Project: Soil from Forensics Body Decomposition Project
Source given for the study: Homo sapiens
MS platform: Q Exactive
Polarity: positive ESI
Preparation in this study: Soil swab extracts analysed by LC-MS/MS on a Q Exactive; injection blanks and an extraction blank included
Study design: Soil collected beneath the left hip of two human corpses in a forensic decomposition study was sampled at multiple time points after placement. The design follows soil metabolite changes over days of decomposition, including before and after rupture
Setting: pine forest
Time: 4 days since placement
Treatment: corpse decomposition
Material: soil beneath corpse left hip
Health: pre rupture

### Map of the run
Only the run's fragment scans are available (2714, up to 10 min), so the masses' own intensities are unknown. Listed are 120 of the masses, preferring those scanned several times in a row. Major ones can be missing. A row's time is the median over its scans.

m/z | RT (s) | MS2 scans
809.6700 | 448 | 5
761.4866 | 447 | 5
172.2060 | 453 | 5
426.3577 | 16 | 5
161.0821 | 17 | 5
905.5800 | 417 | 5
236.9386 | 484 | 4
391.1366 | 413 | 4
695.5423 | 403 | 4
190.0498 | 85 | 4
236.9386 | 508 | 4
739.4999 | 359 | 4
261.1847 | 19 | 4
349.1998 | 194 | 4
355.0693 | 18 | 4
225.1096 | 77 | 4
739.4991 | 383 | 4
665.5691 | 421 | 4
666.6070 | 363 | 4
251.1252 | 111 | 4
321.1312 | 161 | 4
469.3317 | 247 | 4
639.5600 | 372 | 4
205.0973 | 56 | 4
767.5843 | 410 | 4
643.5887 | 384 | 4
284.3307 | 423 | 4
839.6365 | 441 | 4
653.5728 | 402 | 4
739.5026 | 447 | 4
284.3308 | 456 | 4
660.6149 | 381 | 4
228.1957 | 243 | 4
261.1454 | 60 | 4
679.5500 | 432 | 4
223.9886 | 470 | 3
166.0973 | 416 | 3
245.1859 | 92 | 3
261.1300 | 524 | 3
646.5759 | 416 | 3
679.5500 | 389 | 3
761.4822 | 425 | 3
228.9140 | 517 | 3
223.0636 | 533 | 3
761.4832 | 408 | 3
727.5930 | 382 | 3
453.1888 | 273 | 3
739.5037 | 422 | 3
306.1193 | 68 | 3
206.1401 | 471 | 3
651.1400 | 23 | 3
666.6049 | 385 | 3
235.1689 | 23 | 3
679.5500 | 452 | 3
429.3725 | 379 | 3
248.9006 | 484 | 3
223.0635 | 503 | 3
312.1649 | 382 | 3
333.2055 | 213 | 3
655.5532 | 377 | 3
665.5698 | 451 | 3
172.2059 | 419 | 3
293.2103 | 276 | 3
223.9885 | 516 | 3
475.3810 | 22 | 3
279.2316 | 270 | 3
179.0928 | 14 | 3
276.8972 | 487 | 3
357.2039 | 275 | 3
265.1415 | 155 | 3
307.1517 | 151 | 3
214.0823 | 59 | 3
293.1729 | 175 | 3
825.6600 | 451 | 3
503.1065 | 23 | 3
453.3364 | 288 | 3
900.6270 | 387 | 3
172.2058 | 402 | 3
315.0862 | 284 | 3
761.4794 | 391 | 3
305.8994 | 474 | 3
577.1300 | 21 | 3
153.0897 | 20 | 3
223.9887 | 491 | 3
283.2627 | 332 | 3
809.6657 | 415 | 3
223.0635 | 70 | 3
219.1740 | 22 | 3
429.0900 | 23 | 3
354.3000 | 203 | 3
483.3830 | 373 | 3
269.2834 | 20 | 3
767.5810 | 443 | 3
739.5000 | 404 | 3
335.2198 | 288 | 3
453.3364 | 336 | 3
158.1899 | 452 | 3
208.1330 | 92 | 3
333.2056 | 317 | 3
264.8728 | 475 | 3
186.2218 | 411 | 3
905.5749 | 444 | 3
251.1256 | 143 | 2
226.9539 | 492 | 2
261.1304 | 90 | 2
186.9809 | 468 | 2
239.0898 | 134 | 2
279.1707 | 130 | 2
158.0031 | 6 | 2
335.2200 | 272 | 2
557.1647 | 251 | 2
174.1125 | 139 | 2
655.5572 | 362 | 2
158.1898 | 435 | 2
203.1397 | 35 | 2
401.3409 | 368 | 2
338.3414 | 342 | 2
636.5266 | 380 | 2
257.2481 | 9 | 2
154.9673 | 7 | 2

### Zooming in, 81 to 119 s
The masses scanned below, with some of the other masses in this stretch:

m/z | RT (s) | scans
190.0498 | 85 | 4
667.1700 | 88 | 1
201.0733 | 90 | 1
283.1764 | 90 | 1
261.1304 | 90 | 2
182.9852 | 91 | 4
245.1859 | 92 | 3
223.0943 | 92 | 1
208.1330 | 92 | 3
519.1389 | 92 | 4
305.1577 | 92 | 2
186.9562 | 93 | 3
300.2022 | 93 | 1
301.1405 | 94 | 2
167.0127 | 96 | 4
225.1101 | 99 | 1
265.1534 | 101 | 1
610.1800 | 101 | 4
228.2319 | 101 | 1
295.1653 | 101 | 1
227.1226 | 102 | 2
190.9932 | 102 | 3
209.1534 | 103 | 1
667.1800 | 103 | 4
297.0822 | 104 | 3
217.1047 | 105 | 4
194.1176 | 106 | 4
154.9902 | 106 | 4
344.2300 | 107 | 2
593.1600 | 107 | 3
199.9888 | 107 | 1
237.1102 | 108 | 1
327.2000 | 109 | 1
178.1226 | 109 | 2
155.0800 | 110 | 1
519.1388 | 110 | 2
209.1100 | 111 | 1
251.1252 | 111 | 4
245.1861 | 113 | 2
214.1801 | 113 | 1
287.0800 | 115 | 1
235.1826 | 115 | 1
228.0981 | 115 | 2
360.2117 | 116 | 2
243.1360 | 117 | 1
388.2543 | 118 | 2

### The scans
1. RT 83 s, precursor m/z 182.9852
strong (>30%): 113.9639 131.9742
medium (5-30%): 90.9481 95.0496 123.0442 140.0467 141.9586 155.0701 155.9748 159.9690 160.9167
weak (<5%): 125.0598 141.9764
Probably not a sample metabolite as such: iron adduct ion, FeC5H7N2O2+. Confidence 0.78.

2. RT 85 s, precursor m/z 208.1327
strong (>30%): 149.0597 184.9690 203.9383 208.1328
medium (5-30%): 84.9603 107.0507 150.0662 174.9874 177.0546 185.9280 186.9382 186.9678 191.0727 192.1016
Ion formula probably C12H18NO2+. Some main peaks are unassigned, so the spectrum may be mixed.

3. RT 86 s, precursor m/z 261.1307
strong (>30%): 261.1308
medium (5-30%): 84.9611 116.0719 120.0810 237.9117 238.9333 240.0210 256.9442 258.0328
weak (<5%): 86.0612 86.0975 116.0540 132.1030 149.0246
By mass alone: 120.0810 C8H10N+. Often a marker: 120.0810 (phenylalanine immonium); isomers are possible.

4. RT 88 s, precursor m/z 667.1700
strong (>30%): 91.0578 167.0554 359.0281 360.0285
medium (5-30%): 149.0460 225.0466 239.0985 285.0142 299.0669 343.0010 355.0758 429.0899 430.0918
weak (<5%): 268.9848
Likely siloxane background ion. Confidence 0.95.

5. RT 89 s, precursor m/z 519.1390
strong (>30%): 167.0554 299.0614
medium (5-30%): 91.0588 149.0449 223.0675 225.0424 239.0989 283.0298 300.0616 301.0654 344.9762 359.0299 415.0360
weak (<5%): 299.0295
Likely siloxane background ion. Confidence 0.95.

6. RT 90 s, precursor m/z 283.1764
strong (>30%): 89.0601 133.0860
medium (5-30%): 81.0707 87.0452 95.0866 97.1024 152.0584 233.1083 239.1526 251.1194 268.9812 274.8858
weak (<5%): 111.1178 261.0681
[M+H]+ of C12H26O7; a weak lead is Hexaethylene glycol, OCCOCCOCCOCCOCCOCCO or something close to it. A better scan would help confirm this. Confidence 0.59.
Ranked candidates for C12H26O7 [M+H]+: Hexaethylene glycol, OCCOCCOCCOCCOCCOCCO: 36%; none of these: 64%
Fragment ions: 81.0707 = C6H9+; 87.0452 = C4H7O2+; 89.0601 = C4H9O2+; 95.0866 = C7H11+; 111.1178 = C8H15+; 133.0860 = C6H13O3+

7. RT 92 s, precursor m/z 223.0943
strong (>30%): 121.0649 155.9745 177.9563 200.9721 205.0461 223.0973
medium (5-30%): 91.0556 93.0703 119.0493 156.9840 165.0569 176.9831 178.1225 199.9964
By mass alone: 93.0703 C7H9+.

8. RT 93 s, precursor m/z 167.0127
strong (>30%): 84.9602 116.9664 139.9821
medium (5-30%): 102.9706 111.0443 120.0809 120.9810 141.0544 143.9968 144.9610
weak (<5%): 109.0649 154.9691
Likely inorganic or metal-containing ion. Confidence 0.80.

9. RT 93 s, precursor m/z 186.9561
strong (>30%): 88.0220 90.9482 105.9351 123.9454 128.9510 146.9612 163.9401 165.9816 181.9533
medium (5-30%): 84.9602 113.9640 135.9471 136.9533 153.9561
Likely inorganic or metal-containing ion. Confidence 0.80.

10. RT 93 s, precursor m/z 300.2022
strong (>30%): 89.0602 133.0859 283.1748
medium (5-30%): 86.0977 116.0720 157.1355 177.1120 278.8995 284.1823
Appears at about the same time as scan 6, and the two masses fit one molecule, C12H26O7, as [M+H]+ there and [M+NH4]+ here. [M+NH4]+ of C12H26O7: Hexaethylene glycol, OCCOCCOCCOCCOCCOCCO. Confidence 0.92. Likely class: Organooxygen compounds.
Ranked candidates for C12H26O7 [M+NH4]+: Hexaethylene glycol, OCCOCCOCCOCCOCCOCCO: 92%; none of these: 8%
Fragment ions: 89.0602 = C4H9O2+; 133.0859 = C6H13O3+; 283.1748 = C12H27O7+

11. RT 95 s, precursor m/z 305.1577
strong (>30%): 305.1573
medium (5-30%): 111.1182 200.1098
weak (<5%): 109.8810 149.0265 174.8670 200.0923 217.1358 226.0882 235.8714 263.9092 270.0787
Comes out with scan 10, and the two masses fit one molecule, C12H26O7, as [M+NH4]+ there and [M+Na]+ here. So this ion is probably C12H26NaO7+.

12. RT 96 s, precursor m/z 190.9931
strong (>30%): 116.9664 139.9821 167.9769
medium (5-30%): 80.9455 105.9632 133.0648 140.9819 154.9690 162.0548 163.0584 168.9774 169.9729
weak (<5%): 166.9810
Likely inorganic or metal-containing ion. Confidence 0.80.

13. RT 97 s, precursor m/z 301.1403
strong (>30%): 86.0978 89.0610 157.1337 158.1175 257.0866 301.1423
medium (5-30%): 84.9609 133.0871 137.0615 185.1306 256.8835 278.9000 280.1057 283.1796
By mass alone: 158.1175 C8H16NO2+, 157.1337 C8H17N2O+.

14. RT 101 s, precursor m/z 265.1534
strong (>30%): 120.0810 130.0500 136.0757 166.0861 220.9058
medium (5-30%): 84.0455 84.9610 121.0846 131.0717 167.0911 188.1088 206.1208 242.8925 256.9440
By mass alone: 136.0757 C8H10NO+, 130.0500 C5H8NO3+, 120.0810 C8H10N+. Often a marker: 136.0757 (tyrosine immonium), 120.0810 (phenylalanine immonium); isomers are possible.

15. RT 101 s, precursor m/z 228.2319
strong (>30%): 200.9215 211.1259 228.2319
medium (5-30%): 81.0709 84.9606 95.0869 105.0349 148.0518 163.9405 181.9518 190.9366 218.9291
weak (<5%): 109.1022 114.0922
Ion formula probably C14H30NO+. The call may need more than this one scan. Some main peaks are unassigned, so the spectrum may be mixed.

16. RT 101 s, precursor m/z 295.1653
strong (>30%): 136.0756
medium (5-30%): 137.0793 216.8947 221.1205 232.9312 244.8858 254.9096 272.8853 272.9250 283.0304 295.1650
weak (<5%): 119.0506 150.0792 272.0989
[M+H]+ of C15H22N2O4; a weak lead is H-Tyr-Leu-OH, CC(C)CC(NC(=O)C(N)Cc1ccc(O)cc1)C(=O)O or something close to it. Confidence 0.58.
Fragment ions: 136.0756 = C8H10NO+; 295.1650 = precursor

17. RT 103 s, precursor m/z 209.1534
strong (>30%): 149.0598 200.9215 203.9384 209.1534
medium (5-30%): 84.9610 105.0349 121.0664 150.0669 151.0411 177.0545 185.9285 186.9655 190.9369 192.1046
Ion formula probably C13H21O2+. Some main peaks are unassigned, so the spectrum may be mixed.

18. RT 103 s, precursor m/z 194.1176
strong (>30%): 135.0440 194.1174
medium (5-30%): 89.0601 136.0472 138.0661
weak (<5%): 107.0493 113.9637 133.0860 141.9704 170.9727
The ion is C11H16NO2+. Confidence 0.99.
Fragment ions: 107.0493 = C7H7O+; 135.0440 = C8H7O2+; 194.1174 = precursor

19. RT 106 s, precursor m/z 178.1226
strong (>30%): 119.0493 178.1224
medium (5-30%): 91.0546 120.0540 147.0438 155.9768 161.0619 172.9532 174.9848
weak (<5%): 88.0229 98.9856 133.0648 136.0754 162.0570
The ion is C11H16NO+. Confidence 1.00.
Fragment ions: 91.0546 = C7H7+; 119.0493 = C8H7O+; 133.0648 = C9H9O+; 136.0754 = C8H10NO+; 178.1224 = precursor

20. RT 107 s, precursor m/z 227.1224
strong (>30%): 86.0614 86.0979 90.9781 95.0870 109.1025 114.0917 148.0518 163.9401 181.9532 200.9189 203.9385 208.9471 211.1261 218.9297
By mass alone: 114.0917 C6H12NO+.

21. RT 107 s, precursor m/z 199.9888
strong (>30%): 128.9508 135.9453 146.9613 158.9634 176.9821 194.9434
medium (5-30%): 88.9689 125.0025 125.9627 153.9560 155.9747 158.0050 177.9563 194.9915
Likely inorganic or metal-containing ion. Confidence 0.80.

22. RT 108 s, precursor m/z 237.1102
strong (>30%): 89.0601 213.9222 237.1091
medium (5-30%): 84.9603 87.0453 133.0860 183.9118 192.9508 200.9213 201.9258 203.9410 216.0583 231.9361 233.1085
By mass alone: 133.0860 C6H13O3+, 89.0601 C4H9O2+. Often a marker: 133.0860 (polyethylene glycol unit), 89.0601 (polyethylene glycol unit); isomers are possible.

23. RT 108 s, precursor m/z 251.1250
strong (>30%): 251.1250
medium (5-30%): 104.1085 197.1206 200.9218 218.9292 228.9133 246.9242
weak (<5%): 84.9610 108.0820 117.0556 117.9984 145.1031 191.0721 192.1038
Ion formula probably C12H20NaO4+. A better scan would help confirm this.

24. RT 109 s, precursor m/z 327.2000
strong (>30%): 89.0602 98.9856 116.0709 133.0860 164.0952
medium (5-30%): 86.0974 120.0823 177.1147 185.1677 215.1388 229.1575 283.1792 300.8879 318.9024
By mass alone: 133.0860 C6H13O3+, 116.0709 C5H10NO2+, 89.0602 C4H9O2+. Often a marker: 133.0860 (polyethylene glycol unit), 89.0602 (polyethylene glycol unit); isomers are possible.

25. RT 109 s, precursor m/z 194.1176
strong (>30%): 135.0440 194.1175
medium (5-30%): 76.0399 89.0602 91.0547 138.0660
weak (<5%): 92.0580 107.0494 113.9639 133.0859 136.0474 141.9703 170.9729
The ion is C11H16NO2+. Confidence 1.00.
Fragment ions: 76.0399 = C2H6NO2+; 91.0547 = C7H7+; 107.0494 = C7H7O+; 135.0440 = C8H7O2+; 194.1175 = precursor

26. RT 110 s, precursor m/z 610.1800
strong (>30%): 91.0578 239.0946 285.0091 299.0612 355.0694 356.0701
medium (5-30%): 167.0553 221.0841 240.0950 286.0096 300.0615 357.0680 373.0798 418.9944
Likely siloxane background ion. Confidence 0.95.

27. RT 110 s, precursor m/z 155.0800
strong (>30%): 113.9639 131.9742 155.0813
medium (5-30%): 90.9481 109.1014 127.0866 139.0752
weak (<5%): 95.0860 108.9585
By mass alone: 127.0866 C6H11N2O+.

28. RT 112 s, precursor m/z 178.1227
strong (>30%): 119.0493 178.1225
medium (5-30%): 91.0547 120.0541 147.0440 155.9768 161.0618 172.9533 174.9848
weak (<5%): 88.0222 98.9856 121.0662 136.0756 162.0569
The ion is C11H16NO+. Confidence 1.00.
Fragment ions: 91.0547 = C7H7+; 119.0493 = C8H7O+; 136.0756 = C8H10NO+; 178.1225 = precursor

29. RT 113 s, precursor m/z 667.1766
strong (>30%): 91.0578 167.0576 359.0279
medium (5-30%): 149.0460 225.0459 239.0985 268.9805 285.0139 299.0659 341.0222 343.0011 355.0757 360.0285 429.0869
Likely siloxane background ion. Confidence 0.95.

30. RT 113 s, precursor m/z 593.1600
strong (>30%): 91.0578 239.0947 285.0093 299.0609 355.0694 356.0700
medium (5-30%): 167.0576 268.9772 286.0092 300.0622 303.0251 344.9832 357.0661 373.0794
Likely siloxane background ion. Confidence 0.95.

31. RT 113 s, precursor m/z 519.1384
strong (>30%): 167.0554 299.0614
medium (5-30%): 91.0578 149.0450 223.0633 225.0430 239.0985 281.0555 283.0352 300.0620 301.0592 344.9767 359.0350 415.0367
Likely siloxane background ion. Confidence 0.95.

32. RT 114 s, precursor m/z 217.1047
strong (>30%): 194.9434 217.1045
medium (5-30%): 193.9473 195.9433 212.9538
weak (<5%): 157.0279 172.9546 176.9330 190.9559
Likely inorganic or metal-containing ion. Confidence 0.80.

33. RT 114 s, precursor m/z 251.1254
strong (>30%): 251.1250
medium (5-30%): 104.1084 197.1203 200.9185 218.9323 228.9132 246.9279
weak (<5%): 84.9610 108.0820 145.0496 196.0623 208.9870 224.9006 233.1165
Ion formula probably C12H20NaO4+. Another ion of the same compound would help confirm this.

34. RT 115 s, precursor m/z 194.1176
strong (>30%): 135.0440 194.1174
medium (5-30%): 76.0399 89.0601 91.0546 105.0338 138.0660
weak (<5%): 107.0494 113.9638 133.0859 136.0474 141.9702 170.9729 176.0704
Likely formula C11H15NO2 ([M+H]+, ion C11H16NO2+). Confidence 0.80.
Fragment ions: 76.0399 = C2H6NO2+; 91.0546 = C7H7+; 105.0338 = C7H5O+; 107.0494 = C7H7O+; 135.0440 = C8H7O2+; 194.1174 = precursor

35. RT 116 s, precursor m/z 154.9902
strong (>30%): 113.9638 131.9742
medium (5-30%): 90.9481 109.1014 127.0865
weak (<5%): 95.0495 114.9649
Probably not a sample metabolite as such: iron adduct ion, FeC4H7N2O+. Confidence 0.92.

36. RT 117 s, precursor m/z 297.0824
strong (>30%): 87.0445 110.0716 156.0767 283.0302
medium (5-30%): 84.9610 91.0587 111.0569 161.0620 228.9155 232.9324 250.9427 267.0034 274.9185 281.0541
By mass alone: 156.0767 C6H10N3O2+, 110.0716 C5H8N3+, 87.0445 C4H7O2+. Often a marker: 110.0716 (histidine immonium); isomers are possible.

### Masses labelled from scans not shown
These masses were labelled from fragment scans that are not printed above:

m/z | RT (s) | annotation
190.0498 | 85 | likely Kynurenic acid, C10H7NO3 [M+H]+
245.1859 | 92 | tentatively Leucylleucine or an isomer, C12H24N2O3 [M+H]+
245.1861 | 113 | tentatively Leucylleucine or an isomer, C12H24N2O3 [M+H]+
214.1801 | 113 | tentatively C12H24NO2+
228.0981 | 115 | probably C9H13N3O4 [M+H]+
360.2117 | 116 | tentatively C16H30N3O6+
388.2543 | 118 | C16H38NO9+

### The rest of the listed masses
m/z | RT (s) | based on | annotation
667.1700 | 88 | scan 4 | probably a siloxane background ion
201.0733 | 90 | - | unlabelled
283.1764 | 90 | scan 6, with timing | probably [M+H]+ of the molecule that gives 300.2022 (Hexaethylene glycol), usually a lab contaminant
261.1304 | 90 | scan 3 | unlabelled
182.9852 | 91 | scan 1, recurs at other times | probably an iron adduct ion (perhaps background, or a peak's tail)
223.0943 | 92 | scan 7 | unlabelled
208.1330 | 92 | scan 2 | tentatively C12H18NO2+ (the spectrum may be mixed)
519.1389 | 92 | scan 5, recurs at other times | probably a siloxane background ion (perhaps background, or a peak's tail)
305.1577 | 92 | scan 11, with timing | probably [M+Na]+ of the molecule that gives 300.2022 (Hexaethylene glycol), usually a lab contaminant
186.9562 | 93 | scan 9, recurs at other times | probably an inorganic or metal-containing ion (perhaps background, or a peak's tail)
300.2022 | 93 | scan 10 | Hexaethylene glycol, C12H26O7 [M+NH4]+, usually a lab contaminant
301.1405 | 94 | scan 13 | unlabelled
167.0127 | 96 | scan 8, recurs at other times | probably an inorganic or metal-containing ion (perhaps background, or a peak's tail)
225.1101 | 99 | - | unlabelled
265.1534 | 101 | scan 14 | unlabelled
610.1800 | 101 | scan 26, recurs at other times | probably a siloxane background ion (perhaps background, or a peak's tail)
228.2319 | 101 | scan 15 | tentatively C14H30NO+ (the spectrum may be mixed)
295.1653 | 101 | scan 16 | tentatively H-Tyr-Leu-OH or an isomer, C15H22N2O4 [M+H]+
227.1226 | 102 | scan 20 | unlabelled
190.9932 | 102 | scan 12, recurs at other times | probably an inorganic or metal-containing ion (perhaps background, or a peak's tail)
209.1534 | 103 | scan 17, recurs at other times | tentatively C13H21O2+ (the spectrum may be mixed) (perhaps background, or a peak's tail)
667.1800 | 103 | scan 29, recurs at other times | probably a siloxane background ion (perhaps background, or a peak's tail)
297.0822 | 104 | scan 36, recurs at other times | unlabelled (perhaps background, or a peak's tail)
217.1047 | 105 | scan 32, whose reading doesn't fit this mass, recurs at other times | unlabelled (perhaps background, or a peak's tail)
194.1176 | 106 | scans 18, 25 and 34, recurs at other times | probably C11H15NO2 [M+H]+ (perhaps background, or a peak's tail)
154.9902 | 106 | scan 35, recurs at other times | probably an iron adduct ion (perhaps background, or a peak's tail)
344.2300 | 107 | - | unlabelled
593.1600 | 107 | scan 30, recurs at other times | probably a siloxane background ion (perhaps background, or a peak's tail)
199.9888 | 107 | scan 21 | probably an inorganic or metal-containing ion
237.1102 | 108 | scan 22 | unlabelled
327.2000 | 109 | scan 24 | unlabelled
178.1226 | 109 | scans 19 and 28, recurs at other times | C11H16NO+ (perhaps background, or a peak's tail)
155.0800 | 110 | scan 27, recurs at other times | unlabelled (perhaps background, or a peak's tail)
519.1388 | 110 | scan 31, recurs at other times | probably a siloxane background ion (perhaps background, or a peak's tail)
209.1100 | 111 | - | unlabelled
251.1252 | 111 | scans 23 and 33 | tentatively C12H20NaO4+
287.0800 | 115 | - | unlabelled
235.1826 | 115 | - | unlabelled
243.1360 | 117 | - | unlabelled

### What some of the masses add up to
- At 93 s, 3 masses probably come from one molecule, Hexaethylene glycol (C12H26O7), usually a lab contaminant: 300.2022 [M+NH4]+, 283.1764 [M+H]+ and 305.1577 [M+Na]+.